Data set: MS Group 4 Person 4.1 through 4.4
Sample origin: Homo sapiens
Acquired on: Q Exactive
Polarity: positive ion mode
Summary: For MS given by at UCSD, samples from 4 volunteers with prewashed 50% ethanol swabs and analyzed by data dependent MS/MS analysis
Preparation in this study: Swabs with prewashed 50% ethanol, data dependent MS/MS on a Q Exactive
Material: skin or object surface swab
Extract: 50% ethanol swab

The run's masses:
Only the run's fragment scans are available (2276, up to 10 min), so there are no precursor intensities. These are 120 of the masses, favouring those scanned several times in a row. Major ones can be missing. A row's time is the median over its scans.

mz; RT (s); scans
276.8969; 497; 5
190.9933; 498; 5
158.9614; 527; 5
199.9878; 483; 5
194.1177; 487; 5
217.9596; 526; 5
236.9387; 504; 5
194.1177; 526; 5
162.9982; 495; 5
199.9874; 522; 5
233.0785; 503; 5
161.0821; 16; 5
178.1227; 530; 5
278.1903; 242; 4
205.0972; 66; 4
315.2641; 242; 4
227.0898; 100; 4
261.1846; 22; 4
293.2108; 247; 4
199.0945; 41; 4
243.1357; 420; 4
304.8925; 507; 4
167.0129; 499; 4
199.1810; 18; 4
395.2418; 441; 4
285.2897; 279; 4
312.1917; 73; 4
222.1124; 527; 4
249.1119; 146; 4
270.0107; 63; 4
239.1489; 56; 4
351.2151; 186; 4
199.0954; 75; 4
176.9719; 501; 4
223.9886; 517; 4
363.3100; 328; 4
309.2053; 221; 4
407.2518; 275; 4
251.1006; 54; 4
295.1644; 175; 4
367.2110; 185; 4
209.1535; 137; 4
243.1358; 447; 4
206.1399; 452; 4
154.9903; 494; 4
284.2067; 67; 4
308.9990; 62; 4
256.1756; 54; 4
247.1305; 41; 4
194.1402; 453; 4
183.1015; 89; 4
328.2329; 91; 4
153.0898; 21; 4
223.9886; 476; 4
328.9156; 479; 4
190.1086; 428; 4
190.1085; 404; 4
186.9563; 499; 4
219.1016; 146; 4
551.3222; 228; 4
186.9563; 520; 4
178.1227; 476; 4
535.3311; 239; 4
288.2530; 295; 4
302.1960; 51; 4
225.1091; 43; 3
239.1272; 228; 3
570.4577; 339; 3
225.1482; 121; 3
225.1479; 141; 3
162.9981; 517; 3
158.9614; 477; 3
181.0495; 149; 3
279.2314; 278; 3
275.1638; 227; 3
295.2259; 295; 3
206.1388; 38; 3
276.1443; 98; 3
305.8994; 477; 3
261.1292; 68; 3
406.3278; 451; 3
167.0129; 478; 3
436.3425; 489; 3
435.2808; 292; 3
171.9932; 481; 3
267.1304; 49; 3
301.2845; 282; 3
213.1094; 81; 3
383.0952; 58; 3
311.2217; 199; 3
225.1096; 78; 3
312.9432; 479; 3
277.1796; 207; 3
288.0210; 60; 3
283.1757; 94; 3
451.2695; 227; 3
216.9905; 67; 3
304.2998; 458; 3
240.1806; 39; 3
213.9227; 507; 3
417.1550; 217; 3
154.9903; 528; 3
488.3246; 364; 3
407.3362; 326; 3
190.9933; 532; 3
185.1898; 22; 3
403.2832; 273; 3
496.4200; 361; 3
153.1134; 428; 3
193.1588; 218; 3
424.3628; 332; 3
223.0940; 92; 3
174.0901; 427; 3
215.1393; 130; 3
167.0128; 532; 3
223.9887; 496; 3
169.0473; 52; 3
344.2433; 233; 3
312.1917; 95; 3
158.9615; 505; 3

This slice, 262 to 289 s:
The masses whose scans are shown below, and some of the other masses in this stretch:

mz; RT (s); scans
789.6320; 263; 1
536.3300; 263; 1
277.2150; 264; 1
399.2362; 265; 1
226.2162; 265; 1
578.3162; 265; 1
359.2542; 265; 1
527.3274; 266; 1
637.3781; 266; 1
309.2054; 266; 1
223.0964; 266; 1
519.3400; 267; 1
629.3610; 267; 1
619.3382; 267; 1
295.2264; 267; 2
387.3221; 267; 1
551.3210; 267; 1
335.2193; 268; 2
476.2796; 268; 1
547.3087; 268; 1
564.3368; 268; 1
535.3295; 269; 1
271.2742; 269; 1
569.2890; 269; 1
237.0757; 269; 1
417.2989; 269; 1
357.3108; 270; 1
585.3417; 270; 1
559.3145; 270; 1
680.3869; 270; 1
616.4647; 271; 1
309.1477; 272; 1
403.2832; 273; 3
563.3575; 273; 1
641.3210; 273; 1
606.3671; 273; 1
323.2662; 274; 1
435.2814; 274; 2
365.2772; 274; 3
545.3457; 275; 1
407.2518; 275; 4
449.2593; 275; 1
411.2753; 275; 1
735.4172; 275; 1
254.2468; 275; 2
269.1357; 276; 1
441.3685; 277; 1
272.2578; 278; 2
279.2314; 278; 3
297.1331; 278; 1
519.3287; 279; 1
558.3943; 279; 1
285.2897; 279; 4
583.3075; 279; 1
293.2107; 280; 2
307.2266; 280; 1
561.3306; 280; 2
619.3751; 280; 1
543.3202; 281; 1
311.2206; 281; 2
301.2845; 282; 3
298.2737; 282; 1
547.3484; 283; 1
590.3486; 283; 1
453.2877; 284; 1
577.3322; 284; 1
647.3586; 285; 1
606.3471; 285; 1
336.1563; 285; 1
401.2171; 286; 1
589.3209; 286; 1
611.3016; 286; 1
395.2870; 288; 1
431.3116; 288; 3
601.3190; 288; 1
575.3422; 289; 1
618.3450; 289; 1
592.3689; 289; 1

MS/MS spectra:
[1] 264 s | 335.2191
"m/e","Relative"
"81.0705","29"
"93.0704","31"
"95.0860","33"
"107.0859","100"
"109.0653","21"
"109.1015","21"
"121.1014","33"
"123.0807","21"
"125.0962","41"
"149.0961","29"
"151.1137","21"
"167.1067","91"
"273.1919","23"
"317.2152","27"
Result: By mass alone: 125.0962 C8H13O+, 123.0807 C8H11O+, 121.1014 C9H13+, 109.1015 C8H13+, 109.0653 C7H9O+, 107.0859 C8H11+, 95.0860 C7H11+, 93.0704 C7H9+, 81.0705 C6H9+.

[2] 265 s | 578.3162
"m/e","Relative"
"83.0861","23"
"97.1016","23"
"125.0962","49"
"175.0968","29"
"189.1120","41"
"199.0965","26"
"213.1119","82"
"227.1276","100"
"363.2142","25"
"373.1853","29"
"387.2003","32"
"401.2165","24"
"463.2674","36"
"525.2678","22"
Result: Ion formula probably C27H48NO12+.
Peak formulas, by exact mass: 83.0861 C6H11+; 97.1016 C7H13+; 125.0962 C8H13O+; 175.0968 C8H15O4+; 189.1120 C9H17O4+; 199.0965 C10H15O4+; 213.1119 C11H17O4+; 227.1276 C12H19O4+; 373.1853 C18H29O8+; 387.2003 C19H31O8+ loss of C8H17NO4; 401.2165 C20H33O8+ loss of C7H15NO4; 525.2678 C27H41O10+ loss of 2 H2O + NH3

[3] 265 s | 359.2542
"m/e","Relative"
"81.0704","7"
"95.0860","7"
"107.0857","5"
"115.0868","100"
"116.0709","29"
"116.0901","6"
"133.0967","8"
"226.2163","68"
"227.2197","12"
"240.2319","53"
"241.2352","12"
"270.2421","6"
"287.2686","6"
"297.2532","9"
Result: By mass alone: 133.0967 C5H13N2O2+, 116.0709 C5H10NO2+, 115.0868 C5H11N2O+, 107.0857 C8H11+, 95.0860 C7H11+, 81.0704 C6H9+. Formula candidates: C18H35N2O5+ 0.40.

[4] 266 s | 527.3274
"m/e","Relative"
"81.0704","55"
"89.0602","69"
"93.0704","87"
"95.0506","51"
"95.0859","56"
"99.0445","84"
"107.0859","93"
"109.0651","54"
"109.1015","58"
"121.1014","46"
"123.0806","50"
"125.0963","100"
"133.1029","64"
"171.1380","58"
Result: By mass alone: 125.0963 C8H13O+, 123.0806 C8H11O+, 121.1014 C9H13+, 109.1015 C8H13+, 109.0651 C7H9O+, 107.0859 C8H11+, 99.0445 C5H7O2+, 95.0859 C7H11+, 93.0704 C7H9+, 89.0602 C4H9O2+, 81.0704 C6H9+.

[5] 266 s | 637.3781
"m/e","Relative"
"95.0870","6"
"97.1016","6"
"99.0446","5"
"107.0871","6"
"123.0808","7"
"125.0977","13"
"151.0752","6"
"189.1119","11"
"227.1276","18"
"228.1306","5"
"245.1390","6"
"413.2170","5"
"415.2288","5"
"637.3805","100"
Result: By mass alone: 123.0808 C8H11O+, 99.0446 C5H7O2+, 97.1016 C7H13+.

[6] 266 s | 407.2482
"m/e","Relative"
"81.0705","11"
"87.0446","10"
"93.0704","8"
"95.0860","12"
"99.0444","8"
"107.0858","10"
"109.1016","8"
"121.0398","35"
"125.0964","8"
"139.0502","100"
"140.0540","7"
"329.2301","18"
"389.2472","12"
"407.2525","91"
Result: By mass alone: 139.0502 C6H7N2O2+, 125.0964 C8H13O+, 109.1016 C8H13+, 107.0858 C8H11+, 99.0444 C5H7O2+, 95.0860 C7H11+, 93.0704 C7H9+, 87.0446 C4H7O2+, 81.0705 C6H9+.

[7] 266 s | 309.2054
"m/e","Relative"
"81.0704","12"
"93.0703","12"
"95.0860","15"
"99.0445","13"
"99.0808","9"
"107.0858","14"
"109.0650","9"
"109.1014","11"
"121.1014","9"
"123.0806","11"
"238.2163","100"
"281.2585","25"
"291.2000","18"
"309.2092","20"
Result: Ion formula probably C18H29O4+. Some main peaks are unassigned, so the spectrum may be mixed.

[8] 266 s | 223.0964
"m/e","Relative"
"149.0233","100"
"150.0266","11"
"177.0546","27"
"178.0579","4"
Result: Best structure, with high confidence: Diethyl phthalate, CCOC(=O)c1ccccc1C(=O)OCC (C12H14O4, [M+H]+). Confidence 0.92.
Peak formulas, by exact mass: 149.0233 C8H5O3+ loss of C4H10O; 177.0546 C10H9O3+ loss of C2H6O
Ranked candidates for C12H14O4 [M+H]+: 0.92 Diethyl phthalate, CCOC(=O)c1ccccc1C(=O)OCC; 0.08 none of these

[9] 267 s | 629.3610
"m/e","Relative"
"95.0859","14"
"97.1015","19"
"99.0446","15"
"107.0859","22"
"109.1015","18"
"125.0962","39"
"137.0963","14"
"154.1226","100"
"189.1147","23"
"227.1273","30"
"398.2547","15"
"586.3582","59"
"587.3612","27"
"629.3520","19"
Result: Ion formula probably C31H53N2O11+. This scan alone may not settle the call. Confidence 0.59.
Peak formulas, by exact mass: 95.0859 C7H11+; 97.1015 C7H13+; 99.0446 C5H7O2+; 107.0859 C8H11+; 109.1015 C8H13+; 125.0962 C8H13O+; 137.0963 C9H13O+; 154.1226 C9H16NO+; 189.1147 C12H15NO+•; 227.1273 C12H19O4+; 398.2547 C21H36NO6+; 586.3582 C30H52NO10+ loss of HNCO

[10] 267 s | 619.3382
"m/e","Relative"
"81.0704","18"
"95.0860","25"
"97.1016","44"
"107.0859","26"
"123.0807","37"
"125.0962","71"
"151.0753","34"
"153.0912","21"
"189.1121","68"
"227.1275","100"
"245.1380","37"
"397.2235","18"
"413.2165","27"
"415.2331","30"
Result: By mass alone: 125.0962 C8H13O+, 123.0807 C8H11O+, 107.0859 C8H11+, 97.1016 C7H13+, 95.0860 C7H11+, 81.0704 C6H9+.

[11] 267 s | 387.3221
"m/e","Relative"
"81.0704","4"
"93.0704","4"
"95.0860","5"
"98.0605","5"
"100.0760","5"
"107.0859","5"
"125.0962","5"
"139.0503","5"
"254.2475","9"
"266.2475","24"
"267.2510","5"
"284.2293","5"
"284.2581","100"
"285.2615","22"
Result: C21H43N2O4+; most likely C21H42N2O4 as [M+H]+. No structure assigned. Confidence 0.79. Likely class: Carboxylic acids and derivatives.
Peak formulas, by exact mass: 81.0704 C6H9+; 93.0704 C7H9+; 95.0860 C7H11+; 98.0605 C5H8NO+; 100.0760 C5H10NO+; 107.0859 C8H11+; 125.0962 C8H13O+; 139.0503 C6H7N2O2+; 254.2475 C16H32NO+ loss of C5H11NO3; 266.2475 C17H32NO+ loss of C4H11NO3; 284.2581 C17H34NO2+ loss of C4H9NO2
Ranked candidates for C21H42N2O4 [M+H]+: 0.07 CCCCCCCCCCCC(O)CC(=O)NCCC[N+](C)(C)CC(=O)[O-] (in silico); 0.03 C[N+](C)(CCCNC(=O)CCCCCCCCCCCCCO)CC(=O)[O-] (in silico); 0.90 none of these

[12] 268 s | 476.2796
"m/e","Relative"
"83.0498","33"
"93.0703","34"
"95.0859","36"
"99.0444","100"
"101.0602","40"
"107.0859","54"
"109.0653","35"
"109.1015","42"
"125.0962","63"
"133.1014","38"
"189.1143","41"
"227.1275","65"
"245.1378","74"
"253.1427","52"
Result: By mass alone: 133.1014 C10H13+, 125.0962 C8H13O+, 109.1015 C8H13+, 109.0653 C7H9O+, 107.0859 C8H11+, 101.0602 C5H9O2+, 99.0444 C5H7O2+, 95.0859 C7H11+, 93.0703 C7H9+, 83.0498 C5H7O+.

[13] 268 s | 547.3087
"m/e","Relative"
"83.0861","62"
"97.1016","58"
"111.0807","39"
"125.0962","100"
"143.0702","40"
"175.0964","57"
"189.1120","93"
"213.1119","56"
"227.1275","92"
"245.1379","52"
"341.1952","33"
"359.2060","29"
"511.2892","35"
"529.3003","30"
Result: Ion formula probably C27H47O11+.
Peak formulas, by exact mass: 83.0861 C6H11+; 97.1016 C7H13+; 111.0807 C7H11O+; 125.0962 C8H13O+; 143.0702 C7H11O3+; 175.0964 C8H15O4+; 189.1120 C9H17O4+; 213.1119 C11H17O4+; 227.1275 C12H19O4+; 245.1379 C12H21O5+; 341.1952 C18H29O6+; 359.2060 C18H31O7+ loss of C9H16O4; 511.2892 C27H43O9+ loss of 2 H2O; 529.3003 C27H45O10+ loss of H2O

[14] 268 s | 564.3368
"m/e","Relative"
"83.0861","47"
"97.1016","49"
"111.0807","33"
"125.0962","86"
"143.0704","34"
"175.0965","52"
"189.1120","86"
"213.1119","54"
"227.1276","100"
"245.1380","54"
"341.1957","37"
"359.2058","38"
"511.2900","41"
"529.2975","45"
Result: Ion formula probably C27H50NO11+.
Peak formulas, by exact mass: 83.0861 C6H11+; 97.1016 C7H13+; 111.0807 C7H11O+; 125.0962 C8H13O+; 143.0704 C7H11O3+; 175.0965 C8H15O4+; 189.1120 C9H17O4+; 213.1119 C11H17O4+; 227.1276 C12H19O4+; 245.1380 C12H21O5+; 341.1957 C18H29O6+; 359.2058 C18H31O7+; 511.2900 C27H43O9+ loss of 2 H2O + NH3

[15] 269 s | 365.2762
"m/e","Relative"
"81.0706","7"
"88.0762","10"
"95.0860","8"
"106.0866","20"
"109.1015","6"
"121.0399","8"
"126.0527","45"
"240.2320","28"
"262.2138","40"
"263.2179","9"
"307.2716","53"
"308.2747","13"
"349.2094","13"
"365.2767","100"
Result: [M+Na]+ of C19H38N2O3; probably Lauramidopropyl betaine, CCCCCCCCCCCC(=O)NCCC[N+](C)(C)CC(=O)[O-] or a near isomer. Confidence 0.81.
Peak formulas, by exact mass: 81.0706 C6H9+; 88.0762 C4H10NO+; 95.0860 C7H11+; 106.0866 C4H12NO2+; 109.1015 C8H13+; 126.0527 C4H9NNaO2+; 240.2320 C15H30NO+ loss of C4H8NNaO2; 262.2138 C15H29NNaO+ loss of C4H9NO2; 307.2716 C17H36N2NaO+ loss of C2H2O2; 365.2767 C19H38N2NaO3+ precursor

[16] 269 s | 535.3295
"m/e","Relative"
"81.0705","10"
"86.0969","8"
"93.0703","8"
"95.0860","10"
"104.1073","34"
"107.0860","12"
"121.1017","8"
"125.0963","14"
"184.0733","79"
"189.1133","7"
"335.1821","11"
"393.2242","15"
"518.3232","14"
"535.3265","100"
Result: By mass alone: 125.0963 C8H13O+, 121.1017 C9H13+, 107.0860 C8H11+, 104.1073 C5H14NO+, 95.0860 C7H11+, 93.0703 C7H9+, 86.0969 C5H12N+, 81.0705 C6H9+.

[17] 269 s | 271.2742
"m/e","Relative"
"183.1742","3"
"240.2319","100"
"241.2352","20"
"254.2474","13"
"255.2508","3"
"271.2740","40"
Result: [M+H]+ of C16H34N2O; a weak lead is N-[3-(methylamino)propyl]dodecanamide, CCCCCCCCCCCC(=O)NCCCNC or something close to it. Confidence 0.66.
Peak formulas, by exact mass: 240.2319 C15H30NO+ loss of CH5N; 254.2474 C16H32NO+ loss of NH3; 271.2740 C16H35N2O+ precursor

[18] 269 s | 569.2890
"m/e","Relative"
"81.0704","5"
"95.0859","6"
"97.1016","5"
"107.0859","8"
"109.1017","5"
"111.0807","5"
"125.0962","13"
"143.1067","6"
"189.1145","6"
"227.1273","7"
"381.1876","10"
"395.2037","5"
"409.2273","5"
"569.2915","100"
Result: By mass alone: 143.1067 C8H15O2+, 125.0962 C8H13O+, 111.0807 C7H11O+, 109.1017 C8H13+, 107.0859 C8H11+, 97.1016 C7H13+, 95.0859 C7H11+, 81.0704 C6H9+.

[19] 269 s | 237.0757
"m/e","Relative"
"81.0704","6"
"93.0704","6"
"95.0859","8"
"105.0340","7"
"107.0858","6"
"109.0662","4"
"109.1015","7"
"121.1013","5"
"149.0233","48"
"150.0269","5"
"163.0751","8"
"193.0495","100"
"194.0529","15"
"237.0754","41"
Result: C12H13O5+; most likely C12H12O5 as [M+H]+. No structure assigned. Confidence 0.80.
Peak formulas, by exact mass: 81.0704 C6H9+ loss of C6H4O5; 93.0704 C7H9+ loss of C5H4O5; 105.0340 C7H5O+ loss of C5H8O4; 107.0858 C8H11+ loss of C4H2O5; 121.1013 C9H13+ loss of C3O5; 149.0233 C8H5O3+ loss of C4H8O2; 163.0751 C10H11O2+ loss of C2H2O3; 193.0495 C10H9O4+ loss of C2H4O; 237.0754 C12H13O5+ precursor
Ranked candidates: 0.13 O=C1OCCOCCOC(=O)c2cccc1c2 as [M+H]+; 0.12 O=C1OCCOCCOC(=O)c2ccc1cc2 as [M+H]+; 0.08 O=C1OCCOCCOC(=O)c2ccccc21 as [M+H]+; 0.06 Bis(2-Hydroxyethyl) terephthalate, O=C(OCCO)c1ccc(C(=O)OCCO)cc1 as [M+H-H2O]+; 0.61 none of these

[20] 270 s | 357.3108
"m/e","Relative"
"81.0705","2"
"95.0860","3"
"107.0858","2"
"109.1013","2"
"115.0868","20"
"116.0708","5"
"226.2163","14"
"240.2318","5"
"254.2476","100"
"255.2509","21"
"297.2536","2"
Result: C20H41N2O3+; most likely C20H40N2O3 as [M+H]+. No structure assigned. Confidence 0.74.
Peak formulas, by exact mass: 115.0868 C5H11N2O+; 116.0708 C5H10NO2+; 226.2163 C14H28NO+ loss of C6H13NO2; 240.2318 C15H30NO+ loss of C5H11NO2; 254.2476 C16H32NO+ loss of C4H9NO2

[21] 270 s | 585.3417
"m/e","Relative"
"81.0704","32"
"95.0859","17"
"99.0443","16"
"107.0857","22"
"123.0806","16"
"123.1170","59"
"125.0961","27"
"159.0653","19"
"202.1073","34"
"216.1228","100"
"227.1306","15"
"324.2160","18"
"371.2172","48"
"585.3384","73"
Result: By mass alone: 125.0961 C8H13O+, 123.1170 C9H15+, 123.0806 C8H11O+, 107.0857 C8H11+, 99.0443 C5H7O2+, 95.0859 C7H11+, 81.0704 C6H9+.

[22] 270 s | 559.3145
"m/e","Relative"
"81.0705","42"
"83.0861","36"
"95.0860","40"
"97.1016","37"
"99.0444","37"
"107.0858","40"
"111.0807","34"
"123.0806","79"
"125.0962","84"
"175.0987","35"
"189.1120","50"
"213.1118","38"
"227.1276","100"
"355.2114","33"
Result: By mass alone: 125.0962 C8H13O+, 123.0806 C8H11O+, 111.0807 C7H11O+, 107.0858 C8H11+, 99.0444 C5H7O2+, 97.1016 C7H13+, 95.0860 C7H11+, 83.0861 C6H11+, 81.0705 C6H9+. Formula candidates: C32H44N2NaO5+ 0.12; C28H48ClN2O7+ 0.08.

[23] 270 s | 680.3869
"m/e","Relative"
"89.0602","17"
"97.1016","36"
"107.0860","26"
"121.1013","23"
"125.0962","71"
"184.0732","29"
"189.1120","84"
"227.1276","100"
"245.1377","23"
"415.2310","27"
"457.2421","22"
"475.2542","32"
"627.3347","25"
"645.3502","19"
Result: Ion formula probably C32H58NO14+.
Peak formulas, by exact mass: 89.0602 C4H9O2+; 97.1016 C7H13+; 107.0860 C8H11+; 121.1013 C9H13+; 125.0962 C8H13O+; 189.1120 C9H17O4+; 227.1276 C12H19O4+; 245.1377 C12H21O5+; 457.2421 C23H37O9+; 475.2542 C23H39O10+; 645.3502 C32H53O13+ loss of H2O + NH3

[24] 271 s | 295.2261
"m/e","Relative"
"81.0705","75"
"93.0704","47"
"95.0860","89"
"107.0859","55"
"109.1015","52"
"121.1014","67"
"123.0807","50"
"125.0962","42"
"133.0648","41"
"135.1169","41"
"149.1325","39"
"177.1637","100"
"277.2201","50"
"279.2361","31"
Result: C18H31O3+; most likely C18H30O3 as [M+H]+. No structure assigned. Confidence 0.93.
Peak formulas, by exact mass: 81.0705 C6H9+; 93.0704 C7H9+; 95.0860 C7H11+; 107.0859 C8H11+ loss of C10H20O3; 109.1015 C8H13+ loss of C10H18O3; 121.1014 C9H13+ loss of C9H18O3; 123.0807 C8H11O+ loss of C10H20O2; 125.0962 C8H13O+ loss of C10H18O2; 133.0648 C9H9O+; 135.1169 C10H15+ loss of C8H16O3; 149.1325 C11H17+ loss of C7H14O3; 177.1637 C13H21+ loss of C5H10O3

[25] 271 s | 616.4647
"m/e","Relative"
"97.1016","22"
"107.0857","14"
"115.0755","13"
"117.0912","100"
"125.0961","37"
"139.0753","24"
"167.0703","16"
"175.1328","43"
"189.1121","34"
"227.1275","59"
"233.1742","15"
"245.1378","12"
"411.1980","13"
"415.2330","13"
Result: [M+NH4]+ of C30H62O11; probably PPG (10), CC(O)COC(C)COC(C)COC(C)COC(C)COC(C)COC(C)COC(C)COC(C)COC(C)CO or a near isomer. This scan alone may not settle the call. Confidence 0.76.
Peak formulas, by exact mass: 97.1016 C7H13+; 107.0857 C8H11+; 115.0755 C6H11O2+; 117.0912 C6H13O2+; 125.0961 C8H13O+; 139.0753 C8H11O2+; 167.0703 C9H11O3+; 175.1328 C9H19O3+; 189.1121 C9H17O4+; 227.1275 C12H19O4+; 233.1742 C12H25O4+; 245.1378 C12H21O5+
Ranked candidates for C30H62O11 [M+NH4]+: 0.38 PPG (10), CC(O)COC(C)COC(C)COC(C)COC(C)COC(C)COC(C)COC(C)COC(C)COC(C)CO; 0.04 CC(O)COC(C)COC(C)COC(C)COC(C)COCC(C)OCC(C)OCC(C)OCC(C)OCC(C)O; 0.58 none of these

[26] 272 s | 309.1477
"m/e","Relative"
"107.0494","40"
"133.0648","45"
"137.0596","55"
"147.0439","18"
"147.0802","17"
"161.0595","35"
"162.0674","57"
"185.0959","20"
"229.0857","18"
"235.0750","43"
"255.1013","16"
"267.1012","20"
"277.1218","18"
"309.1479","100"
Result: The ion is C20H21O3+. Confidence 0.98.
Peak formulas, by exact mass: 107.0494 C7H7O+; 133.0648 C9H9O+ loss of C11H12O2; 137.0596 C8H9O2+ loss of C12H12O; 147.0439 C9H7O2+ loss of C11H14O; 147.0802 C10H11O+ loss of C10H10O2; 161.0595 C10H9O2+ loss of C10H12O; 162.0674 C10H10O2+•; 185.0959 C13H13O+ loss of C7H8O2; 229.0857 C14H13O3+ loss of C6H8; 235.0750 C16H11O2+ loss of C4H10O; 255.1013 C16H15O3+ loss of C4H6; 267.1012 C17H15O3+ loss of C3H6; 277.1218 C19H17O2+ loss of CH4O; 309.1479 C20H21O3+ precursor

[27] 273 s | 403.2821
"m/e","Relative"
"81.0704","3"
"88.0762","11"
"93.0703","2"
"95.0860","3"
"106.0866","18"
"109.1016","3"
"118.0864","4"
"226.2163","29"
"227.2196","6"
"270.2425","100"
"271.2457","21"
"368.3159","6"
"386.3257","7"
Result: By mass alone: 106.0866 C4H12NO2+, 88.0762 C4H10NO+.

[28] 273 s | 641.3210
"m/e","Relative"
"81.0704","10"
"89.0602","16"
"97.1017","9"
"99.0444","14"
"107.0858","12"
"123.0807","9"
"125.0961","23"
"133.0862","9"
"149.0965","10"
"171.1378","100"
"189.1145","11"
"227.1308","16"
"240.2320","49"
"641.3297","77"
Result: By mass alone: 149.0965 C10H13O+, 133.0862 C6H13O3+, 125.0961 C8H13O+, 123.0807 C8H11O+, 107.0858 C8H11+, 99.0444 C5H7O2+, 97.1017 C7H13+, 89.0602 C4H9O2+, 81.0704 C6H9+.

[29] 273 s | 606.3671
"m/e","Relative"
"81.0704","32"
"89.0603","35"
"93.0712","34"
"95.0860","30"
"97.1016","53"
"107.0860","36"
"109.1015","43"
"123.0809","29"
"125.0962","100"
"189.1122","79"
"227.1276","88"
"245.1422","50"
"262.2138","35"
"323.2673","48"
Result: By mass alone: 125.0962 C8H13O+, 123.0809 C8H11O+, 109.1015 C8H13+, 107.0860 C8H11+, 97.1016 C7H13+, 95.0860 C7H11+, 89.0603 C4H9O2+, 81.0704 C6H9+.

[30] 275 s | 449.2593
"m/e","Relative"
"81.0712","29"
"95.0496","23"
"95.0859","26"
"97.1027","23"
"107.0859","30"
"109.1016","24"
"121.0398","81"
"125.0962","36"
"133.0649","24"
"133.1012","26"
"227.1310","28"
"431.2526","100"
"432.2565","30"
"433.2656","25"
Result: By mass alone: 133.1012 C10H13+, 125.0962 C8H13O+, 109.1016 C8H13+, 107.0859 C8H11+, 95.0859 C7H11+, 95.0496 C6H7O+.

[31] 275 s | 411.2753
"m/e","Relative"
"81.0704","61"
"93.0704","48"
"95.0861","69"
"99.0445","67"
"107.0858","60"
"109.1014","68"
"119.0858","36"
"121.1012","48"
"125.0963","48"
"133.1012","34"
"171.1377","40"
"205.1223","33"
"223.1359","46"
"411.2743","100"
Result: C23H39O6+; most likely C23H38O6 as [M+H]+. No structure assigned. Confidence 0.77.
Peak formulas, by exact mass: 81.0704 C6H9+; 93.0704 C7H9+; 95.0861 C7H11+; 99.0445 C5H7O2+; 107.0858 C8H11+; 109.1014 C8H13+; 119.0858 C9H11+; 121.1012 C9H13+; 125.0963 C8H13O+; 133.1012 C10H13+; 171.1377 C10H19O2+; 205.1223 C13H17O2+; 411.2743 C23H39O6+ precursor

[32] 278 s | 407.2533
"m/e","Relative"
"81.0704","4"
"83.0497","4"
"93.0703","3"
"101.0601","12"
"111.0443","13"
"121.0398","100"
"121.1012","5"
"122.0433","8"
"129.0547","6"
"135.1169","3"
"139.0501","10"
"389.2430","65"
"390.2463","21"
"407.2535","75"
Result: Ion C22H35N2O5+; neutral C22H34N2O5, RDBE 7; structure open.
Peak formulas, by exact mass: 81.0704 C6H9+; 101.0601 C5H9O2+; 111.0443 C6H7O2+; 121.0398 C6H5N2O+; 121.1012 C9H13+; 129.0547 C6H9O3+; 139.0501 C6H7N2O2+; 389.2430 C22H33N2O4+ loss of H2O; 407.2535 C22H35N2O5+ precursor

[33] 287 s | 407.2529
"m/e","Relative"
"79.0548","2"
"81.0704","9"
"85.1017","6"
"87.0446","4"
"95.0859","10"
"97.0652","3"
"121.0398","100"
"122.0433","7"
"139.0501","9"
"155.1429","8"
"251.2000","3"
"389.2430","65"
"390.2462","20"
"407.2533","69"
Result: Best formula C22H34N2O5 as [M+H]+; not identified further.
Peak formulas, by exact mass: 81.0704 C6H9+; 85.1017 C6H13+; 95.0859 C7H11+; 121.0398 C6H5N2O+; 139.0501 C6H7N2O2+; 155.1429 C10H19O+; 389.2430 C22H33N2O4+ loss of H2O; 407.2533 C22H35N2O5+ precursor

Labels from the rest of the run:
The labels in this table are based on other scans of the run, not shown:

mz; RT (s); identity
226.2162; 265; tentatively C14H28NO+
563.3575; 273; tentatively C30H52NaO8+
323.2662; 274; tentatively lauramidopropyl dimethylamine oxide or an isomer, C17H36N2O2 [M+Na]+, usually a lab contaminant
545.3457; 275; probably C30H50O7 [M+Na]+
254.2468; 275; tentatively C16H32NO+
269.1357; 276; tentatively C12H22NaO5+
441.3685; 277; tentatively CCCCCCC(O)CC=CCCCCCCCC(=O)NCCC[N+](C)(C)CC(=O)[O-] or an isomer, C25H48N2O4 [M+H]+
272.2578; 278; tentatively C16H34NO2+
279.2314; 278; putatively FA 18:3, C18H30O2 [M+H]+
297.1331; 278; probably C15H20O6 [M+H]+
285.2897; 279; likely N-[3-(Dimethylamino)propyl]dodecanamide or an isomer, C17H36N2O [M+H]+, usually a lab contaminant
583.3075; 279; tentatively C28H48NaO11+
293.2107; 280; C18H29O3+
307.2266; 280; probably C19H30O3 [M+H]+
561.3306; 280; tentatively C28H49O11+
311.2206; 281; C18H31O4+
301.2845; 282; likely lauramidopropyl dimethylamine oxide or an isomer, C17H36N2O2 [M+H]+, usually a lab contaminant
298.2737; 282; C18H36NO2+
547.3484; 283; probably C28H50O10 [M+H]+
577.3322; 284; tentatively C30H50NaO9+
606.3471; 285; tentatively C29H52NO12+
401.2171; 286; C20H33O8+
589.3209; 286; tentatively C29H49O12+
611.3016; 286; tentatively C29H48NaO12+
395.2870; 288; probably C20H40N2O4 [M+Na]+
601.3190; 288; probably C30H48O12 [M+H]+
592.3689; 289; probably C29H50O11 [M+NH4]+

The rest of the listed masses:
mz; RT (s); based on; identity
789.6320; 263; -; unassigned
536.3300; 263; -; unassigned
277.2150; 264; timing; probably [M+H-H2O]+ of the molecule that gives 295.2264 (C18H30O3)
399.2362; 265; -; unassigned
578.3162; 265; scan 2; tentatively C27H48NO12+
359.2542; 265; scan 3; unassigned
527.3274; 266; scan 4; unassigned
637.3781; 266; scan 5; unassigned
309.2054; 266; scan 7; tentatively C18H29O4+ (the spectrum may be mixed)
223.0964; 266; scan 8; Diethyl phthalate, C12H14O4 [M+H]+, usually a lab contaminant
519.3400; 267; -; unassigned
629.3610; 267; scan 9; tentatively C31H53N2O11+
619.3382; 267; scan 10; unassigned
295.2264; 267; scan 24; probably C18H30O3 [M+H]+
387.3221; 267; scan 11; probably C21H42N2O4 [M+H]+
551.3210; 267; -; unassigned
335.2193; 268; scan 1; unassigned
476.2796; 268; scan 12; unassigned
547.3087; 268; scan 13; tentatively C27H47O11+
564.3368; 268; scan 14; tentatively C27H50NO11+
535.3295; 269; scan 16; unassigned
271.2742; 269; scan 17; tentatively N-[3-(methylamino)propyl]dodecanamide or an isomer, C16H34N2O [M+H]+, usually a lab contaminant
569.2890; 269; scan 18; unassigned
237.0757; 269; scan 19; probably C12H12O5 [M+H]+
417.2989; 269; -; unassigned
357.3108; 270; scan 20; probably C20H40N2O3 [M+H]+
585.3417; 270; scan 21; unassigned
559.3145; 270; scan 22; unassigned
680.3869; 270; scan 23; tentatively C32H58NO14+
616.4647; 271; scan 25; likely PPG (10) or an isomer, C30H62O11 [M+NH4]+, usually a lab contaminant
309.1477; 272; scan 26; C20H21O3+
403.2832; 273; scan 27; unassigned
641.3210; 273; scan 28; unassigned
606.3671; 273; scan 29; unassigned
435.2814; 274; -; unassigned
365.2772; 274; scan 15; likely Lauramidopropyl betaine or an isomer, C19H38N2O3 [M+Na]+, usually a lab contaminant
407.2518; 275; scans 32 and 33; probably C22H34N2O5 [M+H]+
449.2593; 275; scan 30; unassigned
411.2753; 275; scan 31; probably C23H38O6 [M+H]+
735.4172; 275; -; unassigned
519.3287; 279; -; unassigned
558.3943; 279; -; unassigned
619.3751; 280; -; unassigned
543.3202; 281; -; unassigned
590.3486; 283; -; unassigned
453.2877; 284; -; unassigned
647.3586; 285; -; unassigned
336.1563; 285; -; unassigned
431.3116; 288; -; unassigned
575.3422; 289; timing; probably [M+H]+ of the molecule that gives 592.3689 (C29H50O11)
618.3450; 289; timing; probably [M+NH4]+ of the molecule that gives 601.3190 (C30H48O12)

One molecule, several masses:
- At 267 s, 2 masses probably come from one molecule, C18H30O3: 295.2264 [M+H]+ and 277.2150 [M+H-H2O]+.
- At 288 s, 2 masses probably come from one molecule, C30H48O12: 601.3190 [M+H]+ and 618.3450 [M+NH4]+.
- At 289 s, 2 masses probably come from one molecule, C29H50O11: 592.3689 [M+NH4]+ and 575.3422 [M+H]+.